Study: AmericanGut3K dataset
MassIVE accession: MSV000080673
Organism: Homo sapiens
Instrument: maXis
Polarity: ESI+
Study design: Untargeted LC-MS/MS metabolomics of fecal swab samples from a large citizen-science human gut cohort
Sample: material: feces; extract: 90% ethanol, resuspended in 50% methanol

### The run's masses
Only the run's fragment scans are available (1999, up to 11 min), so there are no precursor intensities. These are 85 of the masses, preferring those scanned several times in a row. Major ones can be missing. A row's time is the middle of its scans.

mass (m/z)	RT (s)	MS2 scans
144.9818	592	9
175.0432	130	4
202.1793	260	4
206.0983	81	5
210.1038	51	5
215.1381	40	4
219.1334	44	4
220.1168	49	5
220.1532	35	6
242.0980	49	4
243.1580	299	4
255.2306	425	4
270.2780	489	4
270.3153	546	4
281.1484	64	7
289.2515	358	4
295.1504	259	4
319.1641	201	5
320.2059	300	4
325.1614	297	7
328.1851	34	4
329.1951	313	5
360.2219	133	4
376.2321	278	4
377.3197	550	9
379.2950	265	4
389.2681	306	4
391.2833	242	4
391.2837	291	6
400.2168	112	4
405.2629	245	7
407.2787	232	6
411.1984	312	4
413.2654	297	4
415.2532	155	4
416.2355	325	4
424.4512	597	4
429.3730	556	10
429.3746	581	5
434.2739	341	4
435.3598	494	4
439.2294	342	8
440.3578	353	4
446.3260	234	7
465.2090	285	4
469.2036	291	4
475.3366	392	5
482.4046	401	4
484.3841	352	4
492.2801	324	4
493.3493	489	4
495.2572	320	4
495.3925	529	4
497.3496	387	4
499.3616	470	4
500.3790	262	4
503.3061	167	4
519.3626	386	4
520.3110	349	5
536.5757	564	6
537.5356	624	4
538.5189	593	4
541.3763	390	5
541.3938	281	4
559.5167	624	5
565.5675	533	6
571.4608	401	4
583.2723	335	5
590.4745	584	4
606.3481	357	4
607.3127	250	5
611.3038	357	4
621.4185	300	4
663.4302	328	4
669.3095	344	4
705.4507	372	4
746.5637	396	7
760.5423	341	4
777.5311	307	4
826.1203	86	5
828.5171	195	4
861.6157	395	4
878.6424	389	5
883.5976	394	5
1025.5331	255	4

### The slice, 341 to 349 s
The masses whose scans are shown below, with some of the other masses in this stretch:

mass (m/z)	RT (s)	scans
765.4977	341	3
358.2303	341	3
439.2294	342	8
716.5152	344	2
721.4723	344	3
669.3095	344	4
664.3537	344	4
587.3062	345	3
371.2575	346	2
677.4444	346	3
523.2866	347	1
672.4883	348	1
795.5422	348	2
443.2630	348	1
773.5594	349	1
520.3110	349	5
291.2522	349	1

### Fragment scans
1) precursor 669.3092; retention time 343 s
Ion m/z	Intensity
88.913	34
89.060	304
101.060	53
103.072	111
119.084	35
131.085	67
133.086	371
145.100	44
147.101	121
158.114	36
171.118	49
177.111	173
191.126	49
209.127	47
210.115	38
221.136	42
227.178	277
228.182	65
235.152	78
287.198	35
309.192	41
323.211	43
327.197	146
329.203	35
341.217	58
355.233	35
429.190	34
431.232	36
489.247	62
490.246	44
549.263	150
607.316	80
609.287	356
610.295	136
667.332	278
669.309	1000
Best ion formula, uncertain: C31H50NaO14+. This scan alone may not settle the call.
Annotated peaks:
669.309 C31H50NaO14+ (precursor)
327.197 C14H31O8+
235.152 C11H23O5+
227.178 C17H23+
221.136 C10H21O5+
191.126 C9H19O4+
147.101 C7H15O3+
145.100 C11H13+
133.086 C6H13O3+
131.085 C10H11+
119.084 C9H11+
101.060 C5H9O2+
89.060 C4H9O2+

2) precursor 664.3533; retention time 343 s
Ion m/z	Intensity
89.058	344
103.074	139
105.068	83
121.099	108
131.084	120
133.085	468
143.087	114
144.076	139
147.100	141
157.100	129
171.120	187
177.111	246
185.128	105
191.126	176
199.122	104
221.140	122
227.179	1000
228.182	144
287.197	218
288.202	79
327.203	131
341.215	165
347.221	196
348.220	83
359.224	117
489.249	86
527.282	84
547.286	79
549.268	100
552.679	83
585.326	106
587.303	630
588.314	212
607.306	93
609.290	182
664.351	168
Best ion formula, uncertain: C31H54NO14+. This ion alone may not settle the call.
Annotated peaks:
664.351 C31H54NO14+ (precursor)
588.314 C29H48O12+•
587.303 C29H47O12+ loss of C2H7NO2
585.326 C30H49O11+ loss of CH5NO3
549.268 C29H41O10+
547.286 C30H43O9+
527.282 C27H43O10+
489.249 C20H41O13+
359.224 C25H29NO+•
347.221 C21H31O4+
341.215 C15H33O8+
327.203 C17H29NO5+•
287.197 C19H27O2+
221.140 C13H19NO2+•
191.126 C9H19O4+
157.100 C12H13+
147.100 C7H15O3+
133.085 C6H13O3+
131.084 C10H11+
103.074 C5H11O2+
89.058 C4H9O2+

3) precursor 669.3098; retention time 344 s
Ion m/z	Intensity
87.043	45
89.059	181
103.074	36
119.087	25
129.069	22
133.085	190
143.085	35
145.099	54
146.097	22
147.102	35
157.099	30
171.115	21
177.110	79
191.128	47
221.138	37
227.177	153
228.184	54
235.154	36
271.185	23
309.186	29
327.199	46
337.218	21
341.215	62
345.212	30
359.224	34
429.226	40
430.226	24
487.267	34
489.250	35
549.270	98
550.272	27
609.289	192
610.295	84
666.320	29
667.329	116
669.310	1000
By mass alone: 157.099 C12H13+, 143.085 C11H11+, 129.069 C10H9+, 89.059 C4H9O2+, 87.043 C4H7O2+. Often a marker: 89.059 (polyethylene glycol unit); isomers are possible. Formula: undetermined. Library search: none.

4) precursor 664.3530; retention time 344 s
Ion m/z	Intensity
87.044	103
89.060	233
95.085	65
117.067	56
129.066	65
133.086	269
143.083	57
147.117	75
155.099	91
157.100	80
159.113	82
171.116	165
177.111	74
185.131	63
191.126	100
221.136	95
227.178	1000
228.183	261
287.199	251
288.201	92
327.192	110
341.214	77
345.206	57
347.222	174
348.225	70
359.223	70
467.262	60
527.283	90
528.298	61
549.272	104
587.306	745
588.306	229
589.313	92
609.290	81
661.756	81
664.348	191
Best ion formula, uncertain: C31H54NO14+. This ion alone may not settle the call.
Annotated peaks:
664.348 C31H54NO14+ (precursor)
587.306 C29H47O12+ loss of C2H7NO2
549.272 C25H43NO12+•
528.298 C23H46NO12+
527.283 C27H43O10+
467.262 C25H39O8+
341.214 C15H33O8+
327.192 C21H27O3+
287.199 C19H27O2+
227.178 C17H23+
221.136 C10H21O5+
191.126 C9H19O4+
185.131 C14H17+
171.116 C13H15+
157.100 C12H13+
133.086 C6H13O3+
95.085 C7H11+
87.044 C4H7O2+

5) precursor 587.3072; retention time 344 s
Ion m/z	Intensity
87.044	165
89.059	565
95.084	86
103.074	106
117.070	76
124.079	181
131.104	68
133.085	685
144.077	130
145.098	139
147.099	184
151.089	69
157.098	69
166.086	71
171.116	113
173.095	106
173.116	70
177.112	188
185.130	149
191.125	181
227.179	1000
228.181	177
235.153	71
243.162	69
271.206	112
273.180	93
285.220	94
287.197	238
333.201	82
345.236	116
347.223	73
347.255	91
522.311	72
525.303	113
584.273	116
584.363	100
Best ion formula, uncertain: C29H47O12+. This scan alone may not settle the call.
Annotated peaks:
525.303 C28H45O9+ loss of CH2O3
347.255 C22H35O3+
287.197 C19H27O2+
285.220 C20H29O+
235.153 C11H23O5+
227.179 C17H23+
173.116 C9H17O3+
173.095 C12H13O+
171.116 C13H15+
133.085 C6H13O3+
117.070 C9H9+
103.074 C5H11O2+
95.084 C7H11+
89.059 C4H9O2+
87.044 C4H7O2+

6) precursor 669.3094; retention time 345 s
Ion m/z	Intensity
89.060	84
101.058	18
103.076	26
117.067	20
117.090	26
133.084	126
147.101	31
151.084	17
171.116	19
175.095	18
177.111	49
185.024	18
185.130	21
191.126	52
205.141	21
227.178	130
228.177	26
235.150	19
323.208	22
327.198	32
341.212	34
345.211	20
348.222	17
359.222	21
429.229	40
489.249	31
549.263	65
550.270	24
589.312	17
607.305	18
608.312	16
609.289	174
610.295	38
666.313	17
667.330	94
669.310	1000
Best ion formula, uncertain: C31H50NaO14+.
Annotated peaks:
669.310 C31H50NaO14+ (precursor)
609.289 C31H45O12+
607.305 C30H48NaO11+ loss of CH2O3
489.249 C20H41O13+
429.229 C18H37O11+
341.212 C15H33O8+
327.198 C14H31O8+
227.178 C17H23+
205.141 C10H21O4+
191.126 C9H19O4+
185.130 C14H17+
175.095 C8H15O4+
171.116 C13H15+
147.101 C7H15O3+
133.084 C6H13O3+
117.090 C6H13O2+
101.058 C5H9O2+
89.060 C4H9O2+

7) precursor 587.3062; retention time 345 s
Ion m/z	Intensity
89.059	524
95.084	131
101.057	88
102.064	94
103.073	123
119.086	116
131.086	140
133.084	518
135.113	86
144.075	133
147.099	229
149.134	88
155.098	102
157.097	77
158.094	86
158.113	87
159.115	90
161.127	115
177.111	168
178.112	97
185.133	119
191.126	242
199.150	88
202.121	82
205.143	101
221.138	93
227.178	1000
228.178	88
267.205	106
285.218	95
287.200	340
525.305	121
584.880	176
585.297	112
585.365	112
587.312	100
Best ion formula, uncertain: C29H47O12+.
Annotated peaks:
525.305 C28H45O9+ loss of CH2O3
287.200 C19H27O2+
285.218 C20H29O+
227.178 C17H23+
221.138 C10H21O5+
205.143 C10H21O4+
191.126 C9H19O4+
159.115 C12H15+
133.084 C6H13O3+
89.059 C4H9O2+

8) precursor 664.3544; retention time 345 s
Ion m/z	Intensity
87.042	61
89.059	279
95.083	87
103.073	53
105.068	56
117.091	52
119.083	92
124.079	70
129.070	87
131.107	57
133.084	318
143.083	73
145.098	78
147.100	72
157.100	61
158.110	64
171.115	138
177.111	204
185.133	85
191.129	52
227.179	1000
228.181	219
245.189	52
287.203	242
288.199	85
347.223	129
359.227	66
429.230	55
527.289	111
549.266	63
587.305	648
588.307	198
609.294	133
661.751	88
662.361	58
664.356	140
Best ion formula, uncertain: C31H54NO14+. This ion alone may not settle the call.
Annotated peaks:
664.356 C31H54NO14+ (precursor)
609.294 C27H47NO14+•
587.305 C29H47O12+ loss of C2H7NO2
549.266 C29H41O10+
429.230 C18H37O11+
347.223 C24H29NO+•
245.189 C17H25O+
227.179 C17H23+
171.115 C13H15+
157.100 C12H13+
147.100 C7H15O3+
133.084 C6H13O3+
129.070 C10H9+
117.091 C6H13O2+
105.068 C8H9+
89.059 C4H9O2+

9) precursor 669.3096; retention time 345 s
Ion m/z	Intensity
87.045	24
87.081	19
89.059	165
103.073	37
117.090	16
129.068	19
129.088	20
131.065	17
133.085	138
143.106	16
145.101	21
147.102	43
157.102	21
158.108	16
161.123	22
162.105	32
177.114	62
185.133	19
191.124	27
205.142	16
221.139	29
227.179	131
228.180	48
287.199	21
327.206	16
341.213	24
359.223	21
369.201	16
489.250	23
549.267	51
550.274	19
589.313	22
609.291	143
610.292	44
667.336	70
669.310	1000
Best ion formula, uncertain: C31H50NaO14+. This scan alone may not settle the call.

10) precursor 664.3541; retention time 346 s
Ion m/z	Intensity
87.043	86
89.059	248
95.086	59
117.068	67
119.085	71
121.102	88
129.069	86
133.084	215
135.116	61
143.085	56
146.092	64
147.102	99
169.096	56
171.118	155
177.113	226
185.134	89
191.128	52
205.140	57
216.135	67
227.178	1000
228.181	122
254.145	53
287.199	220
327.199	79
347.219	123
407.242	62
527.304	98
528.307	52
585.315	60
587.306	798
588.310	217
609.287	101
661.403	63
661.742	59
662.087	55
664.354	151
Best ion formula, uncertain: C39H46N5O5+. This scan alone may not settle the call.
Annotated peaks:
609.287 C35H39N5O5+•
587.306 C33H41N5O5+•
527.304 C37H39N2O+
407.242 C24H31N4O2+
327.199 C15H27N4O4+
287.199 C19H27O2+
254.145 C7H20N5O5+
227.178 C17H23+
169.096 C8H13N2O2+
146.092 C5H12N3O2+
143.085 C11H11+
135.116 C10H15+
129.069 C10H9+
119.085 C9H11+
117.068 C9H9+
87.043 C4H7O2+

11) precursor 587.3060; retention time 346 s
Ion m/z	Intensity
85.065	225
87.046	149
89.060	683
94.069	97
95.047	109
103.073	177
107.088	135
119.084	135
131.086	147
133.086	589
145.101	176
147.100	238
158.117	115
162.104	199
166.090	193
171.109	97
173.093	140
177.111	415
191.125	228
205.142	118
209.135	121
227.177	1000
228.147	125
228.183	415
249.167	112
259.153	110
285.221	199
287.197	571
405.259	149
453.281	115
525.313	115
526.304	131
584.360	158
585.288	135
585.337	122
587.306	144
Best ion formula, uncertain: C29H47O12+. This scan alone may not settle the call.
Annotated peaks:
587.306 C29H47O12+ (precursor)
453.281 C25H41O7+
405.259 C24H37O5+
287.197 C19H27O2+
285.221 C20H29O+
259.153 C13H23O5+
249.167 C12H25O5+
227.177 C17H23+
205.142 C10H21O4+
147.100 C7H15O3+
145.101 C11H13+
133.086 C6H13O3+
119.084 C9H11+
89.060 C4H9O2+
85.065 C5H9O+

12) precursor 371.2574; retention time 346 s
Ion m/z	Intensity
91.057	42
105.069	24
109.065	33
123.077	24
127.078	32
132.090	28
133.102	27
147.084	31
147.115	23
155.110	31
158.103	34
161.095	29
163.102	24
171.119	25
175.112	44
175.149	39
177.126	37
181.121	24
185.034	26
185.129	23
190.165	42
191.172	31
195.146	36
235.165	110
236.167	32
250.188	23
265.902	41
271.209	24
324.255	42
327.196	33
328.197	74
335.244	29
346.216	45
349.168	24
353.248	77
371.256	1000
Best ion formula, uncertain: C24H35O3+.

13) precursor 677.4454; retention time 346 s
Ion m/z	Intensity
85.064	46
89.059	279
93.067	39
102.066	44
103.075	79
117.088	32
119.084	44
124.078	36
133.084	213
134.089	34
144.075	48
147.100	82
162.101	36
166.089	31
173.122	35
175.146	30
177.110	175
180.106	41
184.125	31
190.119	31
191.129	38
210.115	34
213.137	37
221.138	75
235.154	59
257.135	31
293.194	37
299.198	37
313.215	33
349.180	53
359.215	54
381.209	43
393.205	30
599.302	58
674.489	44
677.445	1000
By mass alone: 144.075 C5H10N3O2+, 89.059 C4H9O2+. Often a marker: 89.059 (polyethylene glycol unit); isomers are possible. Formula: undetermined. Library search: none.

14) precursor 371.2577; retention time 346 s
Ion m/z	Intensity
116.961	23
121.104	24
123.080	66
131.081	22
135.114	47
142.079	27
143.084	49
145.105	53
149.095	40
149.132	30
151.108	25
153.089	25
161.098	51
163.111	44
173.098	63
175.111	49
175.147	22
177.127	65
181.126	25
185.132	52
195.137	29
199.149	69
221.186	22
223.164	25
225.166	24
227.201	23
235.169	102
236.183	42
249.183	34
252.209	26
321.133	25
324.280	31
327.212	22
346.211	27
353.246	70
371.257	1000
[M+H]+ of C24H34O3, probably CC(CCC(=O)O)C1CCC2C3=CC=C4CC(=O)CCC4(C)C3CCC21C.

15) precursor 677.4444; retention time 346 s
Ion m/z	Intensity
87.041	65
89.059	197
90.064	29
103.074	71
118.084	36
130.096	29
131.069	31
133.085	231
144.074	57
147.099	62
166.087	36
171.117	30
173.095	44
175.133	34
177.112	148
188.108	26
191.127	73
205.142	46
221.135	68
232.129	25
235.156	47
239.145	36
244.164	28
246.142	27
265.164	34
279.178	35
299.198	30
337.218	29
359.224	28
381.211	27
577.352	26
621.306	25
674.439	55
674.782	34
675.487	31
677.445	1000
By mass alone: 171.117 C13H15+, 130.096 C5H12N3O+, 89.059 C4H9O2+. Often a marker: 89.059 (polyethylene glycol unit); isomers are possible. Formula: undetermined. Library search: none.

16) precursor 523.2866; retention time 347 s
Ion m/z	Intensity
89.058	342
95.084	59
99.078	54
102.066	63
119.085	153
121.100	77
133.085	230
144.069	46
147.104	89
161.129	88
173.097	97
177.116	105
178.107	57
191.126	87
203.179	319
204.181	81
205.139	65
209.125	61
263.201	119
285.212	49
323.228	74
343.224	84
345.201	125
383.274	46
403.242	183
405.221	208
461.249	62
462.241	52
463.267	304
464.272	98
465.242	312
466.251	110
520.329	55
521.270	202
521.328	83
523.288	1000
Best ion formula, uncertain: C26H44NaO9+. This scan alone may not settle the call.
Annotated peaks:
523.288 C26H44NaO9+ (precursor)
463.267 C26H39O7+
405.221 C21H34NaO6+
403.242 C22H36NaO5+
383.274 C20H40NaO5+
345.201 C19H30NaO4+
203.179 C15H23+
191.126 C9H19O4+
133.085 C6H13O3+
121.100 C9H13+
119.085 C9H11+
95.084 C7H11+
89.058 C4H9O2+

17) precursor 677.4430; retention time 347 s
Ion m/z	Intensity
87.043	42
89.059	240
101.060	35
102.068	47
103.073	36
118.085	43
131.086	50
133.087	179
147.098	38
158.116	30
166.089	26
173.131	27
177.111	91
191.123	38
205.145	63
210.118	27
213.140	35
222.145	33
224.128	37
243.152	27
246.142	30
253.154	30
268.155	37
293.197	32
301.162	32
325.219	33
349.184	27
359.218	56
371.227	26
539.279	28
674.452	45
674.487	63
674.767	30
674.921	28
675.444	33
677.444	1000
By mass alone: 173.131 C13H17+, 118.085 C5H12NO2+, 101.060 C5H9O2+, 89.059 C4H9O2+, 87.043 C4H7O2+. Often a marker: 89.059 (polyethylene glycol unit); isomers are possible. Formula: undetermined. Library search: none.

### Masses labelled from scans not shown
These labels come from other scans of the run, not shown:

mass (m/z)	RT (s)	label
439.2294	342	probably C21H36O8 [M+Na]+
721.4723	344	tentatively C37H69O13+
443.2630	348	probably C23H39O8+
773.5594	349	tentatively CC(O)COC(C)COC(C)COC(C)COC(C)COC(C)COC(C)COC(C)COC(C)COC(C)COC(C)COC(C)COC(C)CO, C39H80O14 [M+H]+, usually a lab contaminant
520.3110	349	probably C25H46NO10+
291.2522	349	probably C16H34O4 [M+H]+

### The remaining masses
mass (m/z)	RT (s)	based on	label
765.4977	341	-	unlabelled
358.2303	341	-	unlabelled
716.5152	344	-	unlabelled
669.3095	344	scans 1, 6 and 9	tentatively C31H50NaO14+
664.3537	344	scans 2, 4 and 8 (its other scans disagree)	tentatively C31H54NO14+
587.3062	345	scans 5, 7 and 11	tentatively C29H47O12+
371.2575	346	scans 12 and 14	likely CC(CCC(=O)O)C1CCC2C3=CC=C4CC(=O)CCC4(C)C3CCC21C, C24H34O3 [M+H]+
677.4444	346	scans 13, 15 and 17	unlabelled
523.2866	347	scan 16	tentatively C26H44NaO9+
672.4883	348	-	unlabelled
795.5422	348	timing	probably [M+Na]+ of the molecule that gives 773.5594 (C39H80O14), usually a lab contaminant

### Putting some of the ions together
- At 349 s, 2 masses probably come from one molecule, tentatively CC(O)COC(C)COC(C)COC(C)COC(C)COC(C)COC(C)COC(C)COC(C)COC(C)COC(C)COC(C)COC(C)CO (C39H80O14), usually a lab contaminant: 773.5594 [M+H]+ and 795.5422 [M+Na]+.